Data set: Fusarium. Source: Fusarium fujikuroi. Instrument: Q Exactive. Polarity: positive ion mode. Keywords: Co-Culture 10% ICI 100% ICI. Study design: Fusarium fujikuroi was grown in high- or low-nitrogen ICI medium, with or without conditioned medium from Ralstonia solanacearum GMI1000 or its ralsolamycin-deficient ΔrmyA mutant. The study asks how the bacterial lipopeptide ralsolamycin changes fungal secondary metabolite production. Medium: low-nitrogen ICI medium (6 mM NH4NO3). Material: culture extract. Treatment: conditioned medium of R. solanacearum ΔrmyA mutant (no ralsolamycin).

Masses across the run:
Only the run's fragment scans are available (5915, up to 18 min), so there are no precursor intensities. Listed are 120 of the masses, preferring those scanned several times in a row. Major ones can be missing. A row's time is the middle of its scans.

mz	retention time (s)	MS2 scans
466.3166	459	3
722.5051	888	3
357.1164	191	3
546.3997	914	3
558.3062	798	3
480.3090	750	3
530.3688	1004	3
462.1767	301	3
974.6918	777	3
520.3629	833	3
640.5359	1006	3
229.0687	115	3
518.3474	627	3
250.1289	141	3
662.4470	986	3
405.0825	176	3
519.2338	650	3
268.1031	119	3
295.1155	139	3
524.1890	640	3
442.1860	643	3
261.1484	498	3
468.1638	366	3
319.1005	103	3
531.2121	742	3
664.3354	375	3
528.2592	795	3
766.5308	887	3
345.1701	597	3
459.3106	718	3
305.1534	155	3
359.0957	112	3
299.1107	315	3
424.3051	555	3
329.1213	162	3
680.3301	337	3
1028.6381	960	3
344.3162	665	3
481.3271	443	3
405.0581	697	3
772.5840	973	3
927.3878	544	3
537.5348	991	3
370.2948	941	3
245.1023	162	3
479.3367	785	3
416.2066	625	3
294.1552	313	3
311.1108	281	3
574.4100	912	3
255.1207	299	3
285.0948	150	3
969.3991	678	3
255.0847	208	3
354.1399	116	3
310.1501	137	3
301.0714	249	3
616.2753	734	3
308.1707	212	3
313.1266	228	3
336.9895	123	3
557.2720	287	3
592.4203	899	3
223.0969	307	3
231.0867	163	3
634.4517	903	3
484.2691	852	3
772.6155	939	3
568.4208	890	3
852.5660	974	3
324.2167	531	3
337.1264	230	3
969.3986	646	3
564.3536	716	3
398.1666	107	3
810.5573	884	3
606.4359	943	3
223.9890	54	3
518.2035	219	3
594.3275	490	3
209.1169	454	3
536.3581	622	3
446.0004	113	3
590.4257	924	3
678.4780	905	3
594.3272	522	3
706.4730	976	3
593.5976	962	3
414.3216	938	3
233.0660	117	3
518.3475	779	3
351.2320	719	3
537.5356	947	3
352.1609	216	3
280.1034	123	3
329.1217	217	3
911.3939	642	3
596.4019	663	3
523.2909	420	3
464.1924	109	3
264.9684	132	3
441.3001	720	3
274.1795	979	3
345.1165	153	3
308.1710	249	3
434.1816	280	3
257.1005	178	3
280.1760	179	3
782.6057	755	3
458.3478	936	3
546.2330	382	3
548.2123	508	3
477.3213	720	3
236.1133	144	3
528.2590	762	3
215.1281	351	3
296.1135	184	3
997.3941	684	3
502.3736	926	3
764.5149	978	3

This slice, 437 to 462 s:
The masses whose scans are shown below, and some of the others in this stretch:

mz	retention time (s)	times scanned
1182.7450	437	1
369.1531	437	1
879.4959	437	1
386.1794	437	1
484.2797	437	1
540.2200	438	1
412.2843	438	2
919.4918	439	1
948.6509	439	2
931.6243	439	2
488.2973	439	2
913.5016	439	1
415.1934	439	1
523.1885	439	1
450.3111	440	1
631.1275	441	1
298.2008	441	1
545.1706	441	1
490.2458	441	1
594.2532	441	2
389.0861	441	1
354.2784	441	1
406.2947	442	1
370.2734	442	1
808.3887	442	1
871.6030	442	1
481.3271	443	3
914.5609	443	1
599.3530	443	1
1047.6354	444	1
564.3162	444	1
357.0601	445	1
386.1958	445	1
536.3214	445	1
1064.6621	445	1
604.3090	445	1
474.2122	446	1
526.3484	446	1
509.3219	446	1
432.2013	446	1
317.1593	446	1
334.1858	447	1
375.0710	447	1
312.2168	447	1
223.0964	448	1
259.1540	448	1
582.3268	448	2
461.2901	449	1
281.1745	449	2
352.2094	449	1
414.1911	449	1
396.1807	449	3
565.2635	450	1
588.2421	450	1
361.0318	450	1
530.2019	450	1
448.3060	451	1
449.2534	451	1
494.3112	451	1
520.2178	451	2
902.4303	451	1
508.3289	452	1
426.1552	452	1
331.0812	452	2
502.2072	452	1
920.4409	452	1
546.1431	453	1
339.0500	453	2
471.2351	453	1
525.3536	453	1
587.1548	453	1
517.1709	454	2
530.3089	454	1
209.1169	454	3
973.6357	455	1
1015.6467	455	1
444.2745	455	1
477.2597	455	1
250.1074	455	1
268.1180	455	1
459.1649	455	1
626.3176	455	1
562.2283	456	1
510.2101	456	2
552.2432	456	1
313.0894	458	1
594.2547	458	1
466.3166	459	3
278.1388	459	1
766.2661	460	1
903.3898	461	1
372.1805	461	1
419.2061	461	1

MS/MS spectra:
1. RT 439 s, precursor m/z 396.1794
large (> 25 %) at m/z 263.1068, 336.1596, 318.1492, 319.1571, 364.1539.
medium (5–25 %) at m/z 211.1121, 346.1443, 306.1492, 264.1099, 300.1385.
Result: Likely formula C23H25NO5 ([M+H]+, ion C23H26NO5+).
Peak formulas, by exact mass:
211.1121 C15H15O+ (loss of C8H11NO4)
263.1068 C18H15O2+ (loss of C5H11NO3)
300.1385 C21H18NO+
306.1492 C20H20NO2+ (loss of C3H6O3)
318.1492 C21H20NO2+ (loss of C2H6O3)
319.1571 C21H21NO2+•
336.1596 C21H22NO3+ (loss of C2H4O2)
346.1443 C22H20NO3+

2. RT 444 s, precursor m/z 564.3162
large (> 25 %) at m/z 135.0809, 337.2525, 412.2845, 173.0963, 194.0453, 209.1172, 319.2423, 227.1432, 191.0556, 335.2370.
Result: Likely formula C30H45NO9 ([M+H]+, ion C30H46NO9+). A better scan would help confirm this.
Peak formulas, by exact mass:
135.0809 C9H11O+
173.0963 C12H13O+
191.0556 C7H11O6+
194.0453 C9H8NO4+
209.1172 C12H17O3+
227.1432 C16H19O+
319.2423 C24H31+
335.2370 C24H31O+
337.2525 C24H33O+
412.2845 C26H38NO3+ (loss of C4H8O6)

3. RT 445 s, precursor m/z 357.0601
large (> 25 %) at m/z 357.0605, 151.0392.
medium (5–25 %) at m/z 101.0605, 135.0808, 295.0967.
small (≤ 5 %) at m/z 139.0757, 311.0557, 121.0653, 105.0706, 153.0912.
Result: Ion formula probably C18H13O8+.

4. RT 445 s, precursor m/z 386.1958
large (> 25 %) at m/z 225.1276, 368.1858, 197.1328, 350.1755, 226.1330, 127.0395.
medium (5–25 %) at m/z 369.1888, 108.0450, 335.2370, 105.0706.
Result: Composition C22H28NO5+; not identified further.
Peak formulas, by exact mass:
105.0706 C8H9+
108.0450 C6H6NO+
127.0395 C6H7O3+
197.1328 C15H17+ (loss of C7H11NO5)
225.1276 C16H17O+ (loss of C6H11NO4)
350.1755 C22H24NO3+ (loss of 2 H2O)
368.1858 C22H26NO4+ (loss of H2O)

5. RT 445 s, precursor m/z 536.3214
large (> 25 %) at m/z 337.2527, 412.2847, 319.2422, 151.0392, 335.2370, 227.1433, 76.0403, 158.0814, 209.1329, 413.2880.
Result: Small ions: 76.0403 C2H6NO2+.

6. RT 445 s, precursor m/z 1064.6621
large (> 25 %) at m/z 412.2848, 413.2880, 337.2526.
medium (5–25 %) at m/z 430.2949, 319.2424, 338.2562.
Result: Ion formula probably C56H94N3O16+. Another ion of the same compound would help confirm this.
Peak formulas, by exact mass:
319.2424 C24H31+
412.2848 C26H38NO3+

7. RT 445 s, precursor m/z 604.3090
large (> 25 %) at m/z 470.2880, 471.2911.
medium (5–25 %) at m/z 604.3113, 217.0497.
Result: Likely formula C30H47NO10 ([M+Na]+, ion C30H47NNaO10+).
Candidates for C30H47NO10 [M+Na]+, with the chance of each:
CC(CCC(=O)NCC(=O)O)C1CCC2C3C(O)CC4CC(OC(=O)C(O)CC(=O)O)CCC4(C)C3CC(O)C12C (in silico) (0.13)
none of these (0.87)
Peak formulas, by exact mass:
217.0497 C12H9O4+
470.2880 C26H41NNaO5+ (loss of C4H6O5)
604.3113 C30H47NNaO10+ (precursor)

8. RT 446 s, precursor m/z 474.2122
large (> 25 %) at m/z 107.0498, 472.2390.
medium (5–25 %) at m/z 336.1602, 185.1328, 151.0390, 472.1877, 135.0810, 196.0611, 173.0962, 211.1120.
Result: Likely formula C25H31NO8 ([M+H]+, ion C25H32NO8+).
Peak formulas, by exact mass:
107.0498 C7H7O+
135.0810 C9H11O+
151.0390 C8H7O3+
173.0962 C12H13O+
185.1328 C14H17+
196.0611 C9H10NO4+
211.1120 C15H15O+
336.1602 C21H22NO3+ (loss of C4H10O5)

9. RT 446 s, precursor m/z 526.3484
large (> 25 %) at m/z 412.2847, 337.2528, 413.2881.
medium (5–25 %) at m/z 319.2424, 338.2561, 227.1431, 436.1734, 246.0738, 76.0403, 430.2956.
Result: Tentative formulas, best first: C27H48N3O7+, score 0.27.

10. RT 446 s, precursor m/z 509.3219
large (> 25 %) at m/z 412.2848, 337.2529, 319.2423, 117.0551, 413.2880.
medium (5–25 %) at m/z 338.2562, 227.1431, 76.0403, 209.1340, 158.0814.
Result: Ion formula probably C27H45N2O7+.
Peak formulas, by exact mass:
76.0403 C2H6NO2+
117.0551 C5H9O3+
158.0814 C7H12NO3+
209.1340 C16H17+
227.1431 C16H19O+
319.2423 C24H31+
337.2529 C24H33O+
412.2848 C26H38NO3+

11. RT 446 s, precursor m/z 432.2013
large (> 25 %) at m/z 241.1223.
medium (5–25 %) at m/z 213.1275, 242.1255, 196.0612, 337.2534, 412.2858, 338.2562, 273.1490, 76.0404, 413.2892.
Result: Reads as calcium adduct ion (CaC17H34N3O7+).

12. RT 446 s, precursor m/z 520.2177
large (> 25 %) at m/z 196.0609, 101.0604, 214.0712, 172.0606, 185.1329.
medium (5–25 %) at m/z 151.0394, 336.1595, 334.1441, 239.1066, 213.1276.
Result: Likely formula C26H33NO10 ([M+H]+, ion C26H34NO10+).
Peak formulas, by exact mass:
101.0604 C5H9O2+
151.0394 C8H7O3+
172.0606 C7H10NO4+
185.1329 C14H17+
196.0609 C9H10NO4+
213.1276 C15H17O+
214.0712 C9H12NO5+
239.1066 C16H15O2+
336.1595 C21H22NO3+ (loss of C5H12O7)

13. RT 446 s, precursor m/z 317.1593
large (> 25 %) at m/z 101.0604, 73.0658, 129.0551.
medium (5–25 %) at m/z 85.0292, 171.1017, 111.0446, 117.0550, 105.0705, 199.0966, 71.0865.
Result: Neutral losses: C6H10O4 to 171.1017. Small ions: 129.0551 C6H9O3+, 117.0550 C5H9O3+, 111.0446 C6H7O2+, 105.0705 C8H9+, 101.0604 C5H9O2+, 85.0292 C4H5O2+.

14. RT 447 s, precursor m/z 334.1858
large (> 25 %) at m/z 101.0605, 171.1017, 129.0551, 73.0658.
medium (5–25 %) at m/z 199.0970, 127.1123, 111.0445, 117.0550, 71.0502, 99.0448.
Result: Ion formula probably C15H28NO7+. The call may need more than this one scan.
Peak formulas, by exact mass:
71.0502 C4H7O+
73.0658 C4H9O+
99.0448 C5H7O2+
101.0605 C5H9O2+
111.0445 C6H7O2+
117.0550 C5H9O3+
127.1123 C8H15O+
129.0551 C6H9O3+
171.1017 C9H15O3+ (loss of C6H13NO4)
199.0970 C10H15O4+ (loss of C5H13NO3)

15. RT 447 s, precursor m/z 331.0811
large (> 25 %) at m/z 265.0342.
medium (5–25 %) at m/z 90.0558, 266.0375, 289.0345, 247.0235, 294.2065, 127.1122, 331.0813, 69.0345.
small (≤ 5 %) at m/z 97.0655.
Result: Ion formula probably C17H15O7+.
Peak formulas, by exact mass:
69.0345 C4H5O+
97.0655 C6H9O+
265.0342 C12H9O7+ (loss of C5H6)
289.0345 C14H9O7+ (loss of C3H6)
331.0813 C17H15O7+ (precursor)

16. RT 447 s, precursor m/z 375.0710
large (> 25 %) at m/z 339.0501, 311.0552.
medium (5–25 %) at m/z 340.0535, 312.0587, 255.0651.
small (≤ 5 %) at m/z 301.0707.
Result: Likely formula C18H14O9 ([M+H]+, ion C18H15O9+).
Peak formulas, by exact mass:
255.0651 C15H11O4+ (loss of C3H4O5)
301.0707 C16H13O6+ (loss of C2H2O3)
311.0552 C17H11O6+ (loss of CH2O2 + H2O)
339.0501 C18H11O7+ (loss of 2 H2O)

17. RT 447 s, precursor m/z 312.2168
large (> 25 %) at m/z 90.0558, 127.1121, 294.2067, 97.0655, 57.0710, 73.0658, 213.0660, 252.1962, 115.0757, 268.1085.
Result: Likely formula C17H29NO4 ([M+H]+, ion C17H30NO4+). Likely class: Carboxylic acids and derivatives.
Peak formulas, by exact mass:
57.0710 C4H9+
73.0658 C4H9O+
90.0558 C3H8NO2+
97.0655 C6H9O+
115.0757 C6H11O2+ (loss of C11H19NO2)
127.1121 C8H15O+ (loss of C9H15NO3)
252.1962 C15H26NO2+ (loss of C2H4O2)
294.2067 C17H28NO3+ (loss of H2O)

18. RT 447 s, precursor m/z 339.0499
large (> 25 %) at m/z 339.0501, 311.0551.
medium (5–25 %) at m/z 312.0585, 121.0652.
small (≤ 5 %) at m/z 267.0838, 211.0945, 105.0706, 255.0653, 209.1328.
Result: Ion formula probably C18H11O7+. Another ion of the same compound would help confirm this.
Peak formulas, by exact mass:
255.0653 C15H11O4+ (loss of C3O3)
311.0551 C17H11O6+ (loss of CO)
339.0501 C18H11O7+ (precursor)

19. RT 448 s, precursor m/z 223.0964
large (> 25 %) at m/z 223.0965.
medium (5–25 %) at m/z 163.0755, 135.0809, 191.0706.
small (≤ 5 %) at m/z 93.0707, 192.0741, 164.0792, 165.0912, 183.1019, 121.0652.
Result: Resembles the [M+H-H2O]+ spectrum of Sinapyl alcohol (COc1cc(C=CCO)cc(OC)c1O, m/z 193.0859); the precursor differs by +CH2O. 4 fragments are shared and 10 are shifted. Ion formula C12H15O4+. The link is tentative.
Peak formulas, by exact mass:
93.0707 C7H9+ (loss of C5H6O4)
121.0652 C8H9O+ (loss of C4H6O3)
135.0809 C9H11O+ (loss of C3H4O3)
163.0755 C10H11O2+ (loss of C2H4O2)
165.0912 C10H13O2+ (loss of C2H2O2)
191.0706 C11H11O3+ (loss of CH4O)
223.0965 C12H15O4+ (precursor)

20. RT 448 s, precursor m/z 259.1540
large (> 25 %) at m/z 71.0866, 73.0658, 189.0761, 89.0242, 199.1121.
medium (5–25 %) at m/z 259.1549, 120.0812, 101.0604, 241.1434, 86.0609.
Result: Small ions: 120.0812 C8H10N+, 101.0604 C5H9O2+, 89.0242 C3H5O3+, 86.0609 C4H8NO+. Often a marker: 120.0812 (phenylalanine immonium); isomers are possible.

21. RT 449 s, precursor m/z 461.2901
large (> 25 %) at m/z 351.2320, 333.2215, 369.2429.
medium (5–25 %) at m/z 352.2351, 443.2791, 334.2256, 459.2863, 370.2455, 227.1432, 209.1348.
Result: Composition C27H41O6+; not identified further.
Peak formulas, by exact mass:
227.1432 C16H19O+
333.2215 C24H29O+
351.2320 C24H31O2+
369.2429 C24H33O3+ (loss of C3H8O3)
443.2791 C27H39O5+ (loss of H2O)

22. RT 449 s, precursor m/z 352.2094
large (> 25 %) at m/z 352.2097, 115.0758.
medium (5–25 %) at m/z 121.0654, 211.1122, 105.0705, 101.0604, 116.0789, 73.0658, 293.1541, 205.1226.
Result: Likely formula C17H31NO5 ([M+Na]+, ion C17H31NNaO5+). Another ion of the same compound would help confirm this.
Peak formulas, by exact mass:
73.0658 C4H9O+
101.0604 C5H9O2+
105.0705 C8H9+
115.0758 C6H11O2+
121.0654 C8H9O+
211.1122 C15H15O+
352.2097 C17H31NNaO5+ (precursor)

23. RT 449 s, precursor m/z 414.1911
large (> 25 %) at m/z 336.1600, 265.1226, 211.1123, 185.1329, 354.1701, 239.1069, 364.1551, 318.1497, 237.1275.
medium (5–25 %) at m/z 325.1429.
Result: Likely formula C23H27NO6 ([M+H]+, ion C23H28NO6+).
Peak formulas, by exact mass:
185.1329 C14H17+
211.1123 C15H15O+
237.1275 C17H17O+ (loss of C6H11NO5)
239.1069 C16H15O2+ (loss of C7H13NO4)
265.1226 C18H17O2+ (loss of C5H11NO4)
318.1497 C21H20NO2+
336.1600 C21H22NO3+ (loss of C2H6O3)
354.1701 C21H24NO4+ (loss of C2H4O2)
364.1551 C22H22NO4+

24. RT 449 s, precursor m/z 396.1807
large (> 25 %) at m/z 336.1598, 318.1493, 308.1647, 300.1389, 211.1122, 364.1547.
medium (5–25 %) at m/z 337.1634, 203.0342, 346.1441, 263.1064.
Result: Likely formula C23H25NO5 ([M+H]+, ion C23H26NO5+).
Peak formulas, by exact mass:
203.0342 C11H7O4+ (loss of C12H19NO)
211.1122 C15H15O+ (loss of C8H11NO4)
300.1389 C21H18NO+
308.1647 C20H22NO2+ (loss of C3H4O3)
318.1493 C21H20NO2+ (loss of C2H6O3)
336.1598 C21H22NO3+ (loss of C2H4O2)
346.1441 C22H20NO3+
364.1547 C22H22NO4+ (loss of CH4O)

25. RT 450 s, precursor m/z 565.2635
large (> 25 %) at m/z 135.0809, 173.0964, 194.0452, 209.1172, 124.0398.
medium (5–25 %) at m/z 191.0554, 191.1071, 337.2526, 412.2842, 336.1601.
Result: Likely formula C29H40O11 ([M+H]+, ion C29H41O11+).
Peak formulas, by exact mass:
135.0809 C9H11O+
173.0964 C12H13O+
191.0554 C7H11O6+
191.1071 C12H15O2+
209.1172 C12H17O3+
337.2526 C24H33O+

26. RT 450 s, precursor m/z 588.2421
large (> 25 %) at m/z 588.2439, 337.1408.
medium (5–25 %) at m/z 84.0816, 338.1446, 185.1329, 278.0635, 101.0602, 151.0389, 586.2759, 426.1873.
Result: Small ions: 101.0602 C5H9O2+, 84.0816 C5H10N+. Often a marker: 84.0816 (lysine or pipecolate immonium); isomers are possible.

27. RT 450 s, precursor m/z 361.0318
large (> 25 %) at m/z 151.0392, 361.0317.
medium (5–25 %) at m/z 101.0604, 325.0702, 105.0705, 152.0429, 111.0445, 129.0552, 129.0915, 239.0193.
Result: Small ions: 129.0915 C7H13O2+, 129.0552 C6H9O3+, 111.0445 C6H7O2+, 105.0705 C8H9+, 101.0604 C5H9O2+. Tentative formulas, best first: C10H16N2NaO7P2+, score 0.09.

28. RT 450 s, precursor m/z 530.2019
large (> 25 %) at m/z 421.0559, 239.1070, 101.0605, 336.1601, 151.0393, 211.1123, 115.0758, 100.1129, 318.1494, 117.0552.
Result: Likely formula C27H31NO10 ([M+H]+, ion C27H32NO10+).
Peak formulas, by exact mass:
100.1129 C6H14N+
101.0605 C5H9O2+
115.0758 C6H11O2+
117.0552 C5H9O3+
151.0393 C8H7O3+
211.1123 C15H15O+
239.1070 C16H15O2+
318.1494 C21H20NO2+
336.1601 C21H22NO3+ (loss of C6H10O7)

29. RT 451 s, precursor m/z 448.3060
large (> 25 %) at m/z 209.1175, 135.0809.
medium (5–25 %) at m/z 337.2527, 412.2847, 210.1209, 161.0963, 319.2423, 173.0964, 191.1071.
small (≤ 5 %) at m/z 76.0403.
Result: Likely glycocholic acid, CC(CCC(=O)NCC(=O)O)C1CCC2C3C(O)CC4CC(O)CCC4(C)C3CC(O)C12C or a close isomer (C26H43NO6, [M+H-H2O]+).
Peak formulas, by exact mass:
76.0403 C2H6NO2+
135.0809 C9H11O+
161.0963 C11H13O+
173.0964 C12H13O+
191.1071 C12H15O2+
209.1175 C12H17O3+
319.2423 C24H31+
337.2527 C24H33O+
412.2847 C26H38NO3+ (loss of 2 H2O)

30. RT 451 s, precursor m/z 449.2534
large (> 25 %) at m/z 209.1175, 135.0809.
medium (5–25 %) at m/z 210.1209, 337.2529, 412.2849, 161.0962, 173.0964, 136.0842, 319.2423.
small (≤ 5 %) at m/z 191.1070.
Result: Likely formula C25H36O7 ([M+H]+, ion C25H37O7+).
Candidates for C25H36O7 [M+H]+, with the chance of each:
CC(C)(c1ccc(OCC(O)CO)cc1)c1ccc(OCC(O)COCCCCO)cc1 (in silico) (0.11)
none of these (0.89)
Peak formulas, by exact mass:
135.0809 C9H11O+
161.0962 C11H13O+
173.0964 C12H13O+
191.1070 C12H15O2+
209.1175 C12H17O3+
319.2423 C24H31+
337.2529 C24H33O+ (loss of CH4O6)

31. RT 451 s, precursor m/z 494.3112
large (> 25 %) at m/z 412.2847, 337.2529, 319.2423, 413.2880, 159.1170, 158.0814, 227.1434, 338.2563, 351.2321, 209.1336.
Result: Likely formula C27H43NO7 ([M+H]+, ion C27H44NO7+).
Candidates for C27H43NO7 [M+H]+, with the chance of each:
CC(CCC(=O)NCC(=O)O)C1CCC2C3C(O)CC4CC(OC=O)CCC4(C)C3CC(O)C12C (in silico) (0.07)
CC(CCC(=O)NCC(=O)O)C1CCC2C3C(OC=O)CC4CC(O)CCC4(C)C3CC(O)C12C (in silico) (0.03)
none of these (0.90)
Peak formulas, by exact mass:
158.0814 C7H12NO3+
159.1170 C12H15+
209.1336 C16H17+
227.1434 C16H19O+
319.2423 C24H31+
337.2529 C24H33O+
351.2321 C24H31O2+
412.2847 C26H38NO3+

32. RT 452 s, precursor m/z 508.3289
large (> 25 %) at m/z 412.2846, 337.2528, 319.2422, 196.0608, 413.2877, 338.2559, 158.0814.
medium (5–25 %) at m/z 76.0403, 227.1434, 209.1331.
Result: Likely formula C28H45NO7 ([M+H]+, ion C28H46NO7+).
Peak formulas, by exact mass:
76.0403 C2H6NO2+
158.0814 C7H12NO3+
196.0608 C9H10NO4+
209.1331 C16H17+
227.1434 C16H19O+
412.2846 C26H38NO3+

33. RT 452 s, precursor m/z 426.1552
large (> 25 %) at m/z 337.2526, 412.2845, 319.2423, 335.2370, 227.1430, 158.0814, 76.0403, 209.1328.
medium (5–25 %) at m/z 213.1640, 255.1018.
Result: Small ions: 76.0403 C2H6NO2+.

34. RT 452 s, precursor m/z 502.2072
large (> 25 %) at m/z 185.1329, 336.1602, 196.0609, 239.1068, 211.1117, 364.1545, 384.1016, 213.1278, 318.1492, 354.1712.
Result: Ion formula probably C26H32NO9+. Another ion of the same compound would help confirm this.
Peak formulas, by exact mass:
185.1329 C14H17+
196.0609 C9H10NO4+
211.1117 C15H15O+
213.1278 C15H17O+
239.1068 C16H15O2+
318.1492 C21H20NO2+ (loss of C5H12O7)
336.1602 C21H22NO3+ (loss of C5H10O6)
354.1712 C21H24NO4+ (loss of C5H8O5)
364.1545 C22H22NO4+ (loss of C4H10O5)
384.1016 C24H16O5+•

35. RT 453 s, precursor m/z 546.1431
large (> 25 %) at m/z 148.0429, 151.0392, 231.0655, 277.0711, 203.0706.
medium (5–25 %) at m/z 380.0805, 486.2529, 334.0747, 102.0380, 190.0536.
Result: Ion formula probably C26H28NO10S+.
Peak formulas, by exact mass:
102.0380 C4H8NS+
148.0429 C5H10NO2S+
151.0392 C8H7O3+
190.0536 C7H12NO3S+
203.0706 C12H11O3+
231.0655 C13H11O4+
277.0711 C14H13O6+
334.0747 C16H16NO5S+
380.0805 C17H18NO7S+ (loss of C9H10O3)

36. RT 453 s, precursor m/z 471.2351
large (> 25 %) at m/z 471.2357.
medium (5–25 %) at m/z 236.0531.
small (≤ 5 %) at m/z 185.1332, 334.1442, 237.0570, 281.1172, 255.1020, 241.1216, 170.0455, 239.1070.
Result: Comes out with scan 30, and together they fit one molecule, C25H36O7, as [M+H]+ there and [M+Na]+ here. That would make the ion C25H36NaO7+.

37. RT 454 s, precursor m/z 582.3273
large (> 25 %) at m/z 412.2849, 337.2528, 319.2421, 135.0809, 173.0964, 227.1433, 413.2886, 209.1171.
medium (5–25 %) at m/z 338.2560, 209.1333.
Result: Comes out with scan 7, and together they fit one molecule, C30H47NO10, as [M+Na]+ there and [M+H]+ here. Going by this scan only: Small ions: 135.0809 C9H11O+.

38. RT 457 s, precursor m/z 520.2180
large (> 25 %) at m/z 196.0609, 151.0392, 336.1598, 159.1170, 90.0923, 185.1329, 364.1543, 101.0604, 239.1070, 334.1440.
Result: Likely formula C26H33NO10 ([M+H]+, ion C26H34NO10+).
Peak formulas, by exact mass:
90.0923 C4H12NO+
101.0604 C5H9O2+
151.0392 C8H7O3+
159.1170 C12H15+
185.1329 C14H17+
196.0609 C9H10NO4+
239.1070 C16H15O2+
336.1598 C21H22NO3+ (loss of C5H12O7)
364.1543 C19H24O7+•

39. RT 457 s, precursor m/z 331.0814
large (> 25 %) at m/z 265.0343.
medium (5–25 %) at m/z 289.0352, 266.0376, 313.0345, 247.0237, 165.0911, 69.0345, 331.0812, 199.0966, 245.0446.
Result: Ion formula probably C17H15O7+. A better scan would help confirm this.
Peak formulas, by exact mass:
69.0345 C4H5O+
245.0446 C13H9O5+ (loss of C4H6O2)
247.0237 C12H7O6+ (loss of C5H8O)
265.0343 C12H9O7+ (loss of C5H6)
289.0352 C14H9O7+ (loss of C3H6)
331.0812 C17H15O7+ (precursor)

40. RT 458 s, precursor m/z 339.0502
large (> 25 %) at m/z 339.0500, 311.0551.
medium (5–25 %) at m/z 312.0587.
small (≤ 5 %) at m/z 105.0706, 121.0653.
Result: Small ions: 121.0653 C8H9O+, 105.0706 C8H9+. Tentative formulas, best first: C18H11O7+, score 0.70. Top candidate: [M+H]+ of C18H10O7.

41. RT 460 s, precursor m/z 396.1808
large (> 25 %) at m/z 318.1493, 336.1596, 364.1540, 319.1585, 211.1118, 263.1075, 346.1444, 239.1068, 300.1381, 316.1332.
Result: Likely formula C23H25NO5 ([M+H]+, ion C23H26NO5+).
Peak formulas, by exact mass:
211.1118 C15H15O+ (loss of C8H11NO4)
239.1068 C16H15O2+ (loss of C7H11NO3)
263.1075 C18H15O2+ (loss of C5H11NO3)
300.1381 C21H18NO+
316.1332 C21H18NO2+
318.1493 C21H20NO2+ (loss of C2H6O3)
319.1585 C21H21NO2+•
336.1596 C21H22NO3+ (loss of C2H4O2)
346.1444 C22H20NO3+

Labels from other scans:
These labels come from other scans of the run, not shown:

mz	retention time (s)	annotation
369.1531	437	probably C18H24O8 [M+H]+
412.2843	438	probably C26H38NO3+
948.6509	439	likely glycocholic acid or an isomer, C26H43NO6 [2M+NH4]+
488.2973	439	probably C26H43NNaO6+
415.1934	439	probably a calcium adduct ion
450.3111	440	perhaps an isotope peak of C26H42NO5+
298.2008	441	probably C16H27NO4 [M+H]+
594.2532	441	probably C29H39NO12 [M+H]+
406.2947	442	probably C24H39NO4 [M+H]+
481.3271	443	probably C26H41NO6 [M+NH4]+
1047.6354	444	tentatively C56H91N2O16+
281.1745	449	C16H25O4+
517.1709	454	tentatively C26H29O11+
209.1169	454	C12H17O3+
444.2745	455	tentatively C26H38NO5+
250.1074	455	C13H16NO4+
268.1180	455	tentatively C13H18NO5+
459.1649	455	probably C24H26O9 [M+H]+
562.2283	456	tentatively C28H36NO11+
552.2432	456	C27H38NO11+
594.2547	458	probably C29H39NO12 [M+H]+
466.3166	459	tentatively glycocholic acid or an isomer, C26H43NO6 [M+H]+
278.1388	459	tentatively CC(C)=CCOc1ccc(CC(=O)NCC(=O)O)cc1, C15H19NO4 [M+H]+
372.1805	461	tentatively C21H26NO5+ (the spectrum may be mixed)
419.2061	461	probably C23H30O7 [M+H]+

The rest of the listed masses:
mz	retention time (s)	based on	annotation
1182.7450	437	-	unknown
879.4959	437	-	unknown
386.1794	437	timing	probably [M+NH4]+ of the molecule that gives 369.1531 (C18H24O8)
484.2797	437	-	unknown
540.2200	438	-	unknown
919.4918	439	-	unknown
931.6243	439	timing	probably [2M+H]+ of the molecule that gives 948.6509 (likely glycocholic acid or an isomer)
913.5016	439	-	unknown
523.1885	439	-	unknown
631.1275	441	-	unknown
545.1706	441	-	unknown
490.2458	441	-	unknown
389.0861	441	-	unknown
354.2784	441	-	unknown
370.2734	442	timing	probably [M+H-2H2O]+ of the molecule that gives 406.2947 (C24H39NO4)
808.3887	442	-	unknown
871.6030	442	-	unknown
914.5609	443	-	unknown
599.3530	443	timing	probably [M+NH4]+ of the molecule that gives 604.3090 (C30H47NO10)
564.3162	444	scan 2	probably C30H45NO9 [M+H]+
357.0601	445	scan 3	tentatively C18H13O8+
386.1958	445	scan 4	C22H28NO5+
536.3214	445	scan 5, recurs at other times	unknown (perhaps background, or a peak's tail)
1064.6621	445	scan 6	tentatively C56H94N3O16+
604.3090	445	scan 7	probably C30H47NO10 [M+Na]+
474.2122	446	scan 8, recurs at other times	probably C25H31NO8 [M+H]+ (perhaps background, or a peak's tail)
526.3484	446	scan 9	unknown
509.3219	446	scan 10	tentatively C27H45N2O7+
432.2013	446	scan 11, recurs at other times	probably a calcium adduct ion (perhaps background, or a peak's tail)
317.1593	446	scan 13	unknown
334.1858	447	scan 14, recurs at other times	tentatively C15H28NO7+ (perhaps background, or a peak's tail)
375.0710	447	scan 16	probably C18H14O9 [M+H]+
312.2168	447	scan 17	probably C17H29NO4 [M+H]+
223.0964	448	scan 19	C12H15O4+
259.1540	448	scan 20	unknown
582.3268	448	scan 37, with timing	probably [M+H]+ of the molecule that gives 604.3090 (C30H47NO10)
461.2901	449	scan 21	C27H41O6+
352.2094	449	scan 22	probably C17H31NO5 [M+Na]+
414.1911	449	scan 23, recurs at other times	probably C23H27NO6 [M+H]+ (perhaps background, or a peak's tail)
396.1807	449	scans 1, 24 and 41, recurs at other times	probably C23H25NO5 [M+H]+ (perhaps background, or a peak's tail)
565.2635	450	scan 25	probably C29H40O11 [M+H]+
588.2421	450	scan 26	unknown
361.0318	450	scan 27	unknown
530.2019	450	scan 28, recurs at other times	probably C27H31NO10 [M+H]+ (perhaps background, or a peak's tail)
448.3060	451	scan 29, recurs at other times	likely glycocholic acid or an isomer, C26H43NO6 [M+H-H2O]+ (perhaps background, or a peak's tail)
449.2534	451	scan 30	probably C25H36O7 [M+H]+
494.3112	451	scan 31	probably C27H43NO7 [M+H]+
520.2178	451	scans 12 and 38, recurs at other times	probably C26H33NO10 [M+H]+ (perhaps background, or a peak's tail)
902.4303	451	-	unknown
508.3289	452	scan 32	probably C28H45NO7 [M+H]+
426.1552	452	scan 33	unknown
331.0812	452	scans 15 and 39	tentatively C17H15O7+
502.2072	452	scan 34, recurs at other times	tentatively C26H32NO9+ (perhaps background, or a peak's tail)
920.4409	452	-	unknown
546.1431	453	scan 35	tentatively C26H28NO10S+
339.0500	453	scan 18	tentatively C18H11O7+
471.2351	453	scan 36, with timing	probably [M+Na]+ of the molecule that gives 449.2534 (C25H36O7)
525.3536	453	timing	probably [M+NH4]+ of the molecule that gives 508.3289 (C28H45NO7)
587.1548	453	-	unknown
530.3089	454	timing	probably [M+Na]+ of the molecule that gives 508.3289 (C28H45NO7)
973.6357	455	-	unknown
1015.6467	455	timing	probably [2M+H]+ of the molecule that gives 508.3289 (C28H45NO7)
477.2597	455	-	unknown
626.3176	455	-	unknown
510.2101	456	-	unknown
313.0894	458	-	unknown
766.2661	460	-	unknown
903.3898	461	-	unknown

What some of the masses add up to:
- At 437 s, 2 masses probably come from one molecule, C18H24O8: 369.1531 [M+H]+ and 386.1794 [M+NH4]+.
- At 439 s, 2 masses probably come from one molecule, likely glycocholic acid or an isomer (C26H43NO6): 948.6509 [2M+NH4]+ and 931.6243 [2M+H]+.
- At 442 s, 2 masses probably come from one molecule, C24H39NO4: 406.2947 [M+H]+ and 370.2734 [M+H-2H2O]+.
- At 445 s, 3 masses probably come from one molecule, C30H47NO10: 604.3090 [M+Na]+, 582.3268 [M+H]+ and 599.3530 [M+NH4]+.
- At 451 s, 2 masses probably come from one molecule, C25H36O7: 449.2534 [M+H]+ and 471.2351 [M+Na]+.
- At 452 s, 4 masses probably come from one molecule, C28H45NO7: 508.3289 [M+H]+, 530.3089 [M+Na]+, 525.3536 [M+NH4]+ and 1015.6467 [2M+H]+.